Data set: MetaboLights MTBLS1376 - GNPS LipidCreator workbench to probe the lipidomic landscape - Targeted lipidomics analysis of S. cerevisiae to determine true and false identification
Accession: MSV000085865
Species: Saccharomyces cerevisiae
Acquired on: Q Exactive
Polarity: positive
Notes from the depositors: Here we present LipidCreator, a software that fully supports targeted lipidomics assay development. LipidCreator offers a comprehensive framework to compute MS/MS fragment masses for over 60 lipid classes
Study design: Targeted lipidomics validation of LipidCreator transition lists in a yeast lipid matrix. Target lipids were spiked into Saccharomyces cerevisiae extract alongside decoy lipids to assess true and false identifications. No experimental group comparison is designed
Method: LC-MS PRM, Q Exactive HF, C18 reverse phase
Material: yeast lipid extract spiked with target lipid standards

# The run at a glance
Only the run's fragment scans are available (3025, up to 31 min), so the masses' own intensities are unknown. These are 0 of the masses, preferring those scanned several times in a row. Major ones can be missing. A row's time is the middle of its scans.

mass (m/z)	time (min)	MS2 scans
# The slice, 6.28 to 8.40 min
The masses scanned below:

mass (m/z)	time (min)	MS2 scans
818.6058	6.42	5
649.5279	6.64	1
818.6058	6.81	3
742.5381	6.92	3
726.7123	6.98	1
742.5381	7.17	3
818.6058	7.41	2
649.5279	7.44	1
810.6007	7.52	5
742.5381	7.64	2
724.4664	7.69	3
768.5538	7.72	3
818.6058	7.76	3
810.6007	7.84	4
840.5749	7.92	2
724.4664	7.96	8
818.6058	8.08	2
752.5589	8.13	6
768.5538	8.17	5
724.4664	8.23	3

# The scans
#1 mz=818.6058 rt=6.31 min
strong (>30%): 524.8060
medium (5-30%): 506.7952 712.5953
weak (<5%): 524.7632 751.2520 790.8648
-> Tentative composition C48H85NO7P+. Much of the strong signal is not assigned to this ion.

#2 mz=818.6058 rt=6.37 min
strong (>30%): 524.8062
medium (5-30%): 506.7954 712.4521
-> Tentative composition C48H85NO7P+. A better scan would help confirm this. Much of the strong signal is not assigned to this ion.

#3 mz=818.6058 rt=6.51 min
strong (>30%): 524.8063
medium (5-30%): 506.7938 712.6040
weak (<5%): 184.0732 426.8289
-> Tentative composition C48H85NO7P+. A better scan would help confirm this. Much of the strong signal is not assigned to this ion.

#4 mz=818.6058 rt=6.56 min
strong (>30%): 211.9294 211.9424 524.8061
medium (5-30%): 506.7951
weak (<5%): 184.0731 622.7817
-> Tentative composition C48H85NO7P+. The call may need more than this one scan. Much of the strong signal is not assigned to this ion.

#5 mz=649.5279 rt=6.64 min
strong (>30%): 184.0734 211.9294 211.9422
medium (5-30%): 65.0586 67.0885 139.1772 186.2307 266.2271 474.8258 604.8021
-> Tentative composition C35H74N2O6P+. The call may need more than this one scan. Much of the strong signal is not assigned to this ion.

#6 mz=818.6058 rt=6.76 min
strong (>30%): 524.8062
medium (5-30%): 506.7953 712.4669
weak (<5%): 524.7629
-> Tentative composition C48H85NO7P+. The call may need more than this one scan. Much of the strong signal is not assigned to this ion.

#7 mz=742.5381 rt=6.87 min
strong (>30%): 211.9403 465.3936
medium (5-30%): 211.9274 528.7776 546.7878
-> Tentative composition C41H77NO8P+. Much of the strong signal is not assigned to this ion.

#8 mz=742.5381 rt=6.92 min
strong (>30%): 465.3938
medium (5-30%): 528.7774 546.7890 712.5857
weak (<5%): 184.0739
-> Tentative composition C41H77NO8P+. A better scan would help confirm this. Estimated probability 0.73.
Assigned peaks:
- 465.3938: C29H53O4+

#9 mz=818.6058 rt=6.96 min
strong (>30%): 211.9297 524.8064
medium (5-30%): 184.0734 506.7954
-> Tentative composition C48H85NO7P+. The call may need more than this one scan. Much of the strong signal is not assigned to this ion.

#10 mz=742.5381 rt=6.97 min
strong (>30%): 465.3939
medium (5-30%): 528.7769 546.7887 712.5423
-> Tentative composition C41H77NO8P+. A better scan would help confirm this. Estimated probability 0.73.
Assigned peaks:
- 465.3939: C29H53O4+

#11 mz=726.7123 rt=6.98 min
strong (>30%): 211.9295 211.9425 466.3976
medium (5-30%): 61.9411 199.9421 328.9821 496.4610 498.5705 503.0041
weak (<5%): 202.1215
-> Tentative composition C49H92NO2+. Much of the strong signal is not assigned to this ion.

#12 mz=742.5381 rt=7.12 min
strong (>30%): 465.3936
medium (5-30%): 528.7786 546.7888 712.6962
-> Tentative formulas, best first: C41H77NO8P+ 0.09.

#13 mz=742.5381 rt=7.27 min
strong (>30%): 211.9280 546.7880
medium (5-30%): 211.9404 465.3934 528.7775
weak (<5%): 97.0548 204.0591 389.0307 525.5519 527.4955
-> Tentative composition C41H77NO8P+. Much of the strong signal is not assigned to this ion.

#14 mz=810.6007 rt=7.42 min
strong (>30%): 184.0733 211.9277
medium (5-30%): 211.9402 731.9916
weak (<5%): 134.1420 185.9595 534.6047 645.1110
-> The ion is C46H85NO8P+. Much of the strong signal is not assigned to this ion.

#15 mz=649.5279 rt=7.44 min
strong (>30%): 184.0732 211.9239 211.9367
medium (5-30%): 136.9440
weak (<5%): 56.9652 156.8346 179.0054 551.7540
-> Fragments are those of a sphingomyelin. Mass fits SM 30:0;O2, C35H73N2O6P, as [M+H]+.

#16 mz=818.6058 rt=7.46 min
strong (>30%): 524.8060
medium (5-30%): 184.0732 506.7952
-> Tentative composition C48H85NO7P+. The call may need more than this one scan. Much of the strong signal is not assigned to this ion.

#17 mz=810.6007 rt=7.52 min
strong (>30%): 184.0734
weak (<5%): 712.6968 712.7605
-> [M+H]+ of PC 38:4, C46H84NO8P (rule-based lipid annotation).

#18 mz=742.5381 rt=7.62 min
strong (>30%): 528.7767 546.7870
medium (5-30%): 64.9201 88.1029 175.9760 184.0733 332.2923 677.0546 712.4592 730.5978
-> Tentative composition C41H77NO8P+. A better scan would help confirm this. Much of the strong signal is not assigned to this ion.

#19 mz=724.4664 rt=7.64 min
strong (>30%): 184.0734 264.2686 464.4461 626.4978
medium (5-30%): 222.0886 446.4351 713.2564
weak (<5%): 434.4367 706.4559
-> Tentative formulas, best first: C36H70NO11S+ 0.84. The first would be C36H69NO11S as [M+H]+. Under C36H70NO11S+: assigned product ions: 706.4559 C36H68NO10S+, 626.4978 C36H68NO7+, 464.4461 C30H58NO2+, 446.4351 C30H56NO+, 434.4367 C29H56NO+, 264.2686 C18H34N+.

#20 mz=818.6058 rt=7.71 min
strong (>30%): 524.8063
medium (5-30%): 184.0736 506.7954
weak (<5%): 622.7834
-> Tentative composition C48H85NO7P+. The call may need more than this one scan. Much of the strong signal is not assigned to this ion.

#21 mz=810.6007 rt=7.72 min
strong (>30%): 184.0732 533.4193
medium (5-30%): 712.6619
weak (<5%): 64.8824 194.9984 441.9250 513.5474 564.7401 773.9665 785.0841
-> C46H85NO8P+; most likely C46H84NO8P as [M+H]+. No structure assigned. Estimated probability 0.88. Likely class: Glycerophospholipids. A better scan would help confirm this.
Assigned peaks:
- 533.4193: C33H57O5+

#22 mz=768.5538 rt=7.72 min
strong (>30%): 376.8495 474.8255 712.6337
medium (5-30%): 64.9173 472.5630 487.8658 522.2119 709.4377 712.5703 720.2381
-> Tentative composition C43H79NO8P+. A better scan would help confirm this.

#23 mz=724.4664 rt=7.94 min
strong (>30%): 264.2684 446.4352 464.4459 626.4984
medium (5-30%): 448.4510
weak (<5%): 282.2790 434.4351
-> Likely the lipid SHexCer 30:1;O2 (C36H69NO11S, [M+H]+). Estimated probability 0.76.
Assigned peaks:
- 264.2684: C18H34N+
- 282.2790: C18H36NO+
- 434.4351: C29H56NO+
- 446.4352: C30H56NO+
- 448.4510: C30H58NO+
- 464.4459: C30H58NO2+
- 626.4984: C36H68NO7+ loss of H2O4S

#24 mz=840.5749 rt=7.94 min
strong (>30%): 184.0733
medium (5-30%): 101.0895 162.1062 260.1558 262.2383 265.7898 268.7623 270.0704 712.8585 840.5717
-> C46H83NO10P+; most likely C46H82NO10P as [M+H]+. No structure assigned. Estimated probability 0.72.
Assigned peaks:
- 262.2383: C14H32NO3+
- 840.5717: C46H83NO10P+ precursor

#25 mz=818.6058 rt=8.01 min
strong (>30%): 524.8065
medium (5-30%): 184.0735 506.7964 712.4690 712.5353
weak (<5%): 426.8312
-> Tentative composition C48H85NO7P+. The call may need more than this one scan. Much of the strong signal is not assigned to this ion.

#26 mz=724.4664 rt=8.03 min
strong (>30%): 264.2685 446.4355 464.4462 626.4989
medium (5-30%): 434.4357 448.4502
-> Likely the lipid SHexCer 30:1;O2 (C36H69NO11S, [M+H]+). Estimated probability 0.76.
Assigned peaks:
- 264.2685: C18H34N+
- 434.4357: C29H56NO+
- 446.4355: C30H56NO+
- 464.4462: C30H58NO2+
- 626.4989: C36H68NO7+ loss of H2O4S

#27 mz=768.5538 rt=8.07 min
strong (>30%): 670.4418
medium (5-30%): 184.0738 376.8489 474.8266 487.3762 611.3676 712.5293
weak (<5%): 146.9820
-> Tentative composition C43H79NO8P+.

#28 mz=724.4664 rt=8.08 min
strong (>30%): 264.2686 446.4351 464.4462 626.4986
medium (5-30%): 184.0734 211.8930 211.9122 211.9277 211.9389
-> Likely the lipid SHexCer 30:1;O2 (C36H69NO11S, [M+H]+). Estimated probability 0.74.
Assigned peaks:
- 264.2686: C18H34N+
- 446.4351: C30H56NO+
- 464.4462: C30H58NO2+
- 626.4986: C36H68NO7+ loss of H2O4S

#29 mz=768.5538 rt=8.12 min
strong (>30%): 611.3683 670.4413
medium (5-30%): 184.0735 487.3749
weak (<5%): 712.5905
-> Tentative composition C43H79NO8P+. A better scan would help confirm this.

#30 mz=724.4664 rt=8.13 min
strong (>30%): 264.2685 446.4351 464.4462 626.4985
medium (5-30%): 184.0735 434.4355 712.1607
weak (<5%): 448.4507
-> Likely the lipid SHexCer 30:1;O2 (C36H69NO11S, [M+H]+). Estimated probability 0.75.
Assigned peaks:
- 264.2685: C18H34N+
- 434.4355: C29H56NO+
- 446.4351: C30H56NO+
- 448.4507: C30H58NO+
- 464.4462: C30H58NO2+
- 626.4985: C36H68NO7+ loss of H2O4S

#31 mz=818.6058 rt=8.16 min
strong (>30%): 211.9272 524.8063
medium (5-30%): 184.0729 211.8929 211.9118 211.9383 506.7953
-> Tentative composition C48H85NO7P+. The call may need more than this one scan. Much of the strong signal is not assigned to this ion.

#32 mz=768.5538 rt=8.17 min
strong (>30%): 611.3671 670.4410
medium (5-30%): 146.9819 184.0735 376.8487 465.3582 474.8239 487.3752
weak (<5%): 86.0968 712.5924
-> Tentative composition C43H79NO8P+. A better scan would help confirm this.

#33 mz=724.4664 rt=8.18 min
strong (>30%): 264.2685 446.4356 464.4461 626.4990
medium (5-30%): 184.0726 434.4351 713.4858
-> Likely the lipid SHexCer 30:1;O2 (C36H69NO11S, [M+H]+). Estimated probability 0.76.
Assigned peaks:
- 264.2685: C18H34N+
- 434.4351: C29H56NO+
- 446.4356: C30H56NO+
- 464.4461: C30H58NO2+
- 626.4990: C36H68NO7+ loss of H2O4S

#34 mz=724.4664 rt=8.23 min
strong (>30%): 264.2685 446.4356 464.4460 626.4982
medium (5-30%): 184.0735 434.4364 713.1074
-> Likely the lipid SHexCer 30:1;O2 (C36H69NO11S, [M+H]+). Estimated probability 0.75.
Assigned peaks:
- 264.2685: C18H34N+
- 434.4364: C29H56NO+
- 446.4356: C30H56NO+
- 464.4460: C30H58NO2+
- 626.4982: C36H68NO7+ loss of H2O4S

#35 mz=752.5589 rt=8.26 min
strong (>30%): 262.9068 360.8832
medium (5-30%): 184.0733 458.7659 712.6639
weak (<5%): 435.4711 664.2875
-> Tentative composition C43H79NO7P+. A better scan would help confirm this. Much of the strong signal is not assigned to this ion.

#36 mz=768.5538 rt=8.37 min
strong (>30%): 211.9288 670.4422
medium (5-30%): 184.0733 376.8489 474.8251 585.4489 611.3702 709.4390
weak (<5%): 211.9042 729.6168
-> Tentative composition C43H79NO8P+. Much of the strong signal is not assigned to this ion.

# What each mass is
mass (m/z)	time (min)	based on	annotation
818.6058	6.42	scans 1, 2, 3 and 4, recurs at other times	tentatively C48H85NO7P+ (the spectrum may be mixed) (perhaps background, or a peak's tail)
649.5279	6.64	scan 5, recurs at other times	tentatively C35H74N2O6P+ (the spectrum may be mixed) (perhaps background, or a peak's tail)
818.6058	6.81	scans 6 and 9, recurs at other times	tentatively C48H85NO7P+ (the spectrum may be mixed) (perhaps background, or a peak's tail)
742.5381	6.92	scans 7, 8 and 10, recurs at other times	tentatively C41H77NO8P+ (the spectrum may be mixed) (perhaps background, or a peak's tail)
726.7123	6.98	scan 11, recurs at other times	tentatively C49H92NO2+ (the spectrum may be mixed) (perhaps background, or a peak's tail)
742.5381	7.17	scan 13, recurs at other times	tentatively C41H77NO8P+ (the spectrum may be mixed) (perhaps background, or a peak's tail)
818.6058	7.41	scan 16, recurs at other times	tentatively C48H85NO7P+ (the spectrum may be mixed) (perhaps background, or a peak's tail)
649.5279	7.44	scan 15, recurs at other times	SM 30:0;O2, C35H73N2O6P [M+H]+ (perhaps background, or a peak's tail)
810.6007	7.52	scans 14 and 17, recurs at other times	PC 38:4, C46H84NO8P [M+H]+ (perhaps background, or a peak's tail)
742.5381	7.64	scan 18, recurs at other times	tentatively C41H77NO8P+ (the spectrum may be mixed) (perhaps background, or a peak's tail)
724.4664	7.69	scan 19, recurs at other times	no label (perhaps background, or a peak's tail)
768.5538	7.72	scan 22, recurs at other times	tentatively C43H79NO8P+ (perhaps background, or a peak's tail)
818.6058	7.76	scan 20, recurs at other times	tentatively C48H85NO7P+ (the spectrum may be mixed) (perhaps background, or a peak's tail)
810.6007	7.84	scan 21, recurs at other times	probably C46H84NO8P [M+H]+ (perhaps background, or a peak's tail)
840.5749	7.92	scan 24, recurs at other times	probably C46H82NO10P [M+H]+ (perhaps background, or a peak's tail)
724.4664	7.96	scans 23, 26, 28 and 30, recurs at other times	likely SHexCer 30:1;O2, C36H69NO11S [M+H]+ (perhaps background, or a peak's tail)
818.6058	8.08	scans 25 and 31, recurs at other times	tentatively C48H85NO7P+ (the spectrum may be mixed) (perhaps background, or a peak's tail)
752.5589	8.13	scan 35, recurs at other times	tentatively C43H79NO7P+ (the spectrum may be mixed) (perhaps background, or a peak's tail)
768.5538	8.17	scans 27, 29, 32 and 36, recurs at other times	tentatively C43H79NO8P+ (perhaps background, or a peak's tail)
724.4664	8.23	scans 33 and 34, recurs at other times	likely SHexCer 30:1;O2, C36H69NO11S [M+H]+ (perhaps background, or a peak's tail)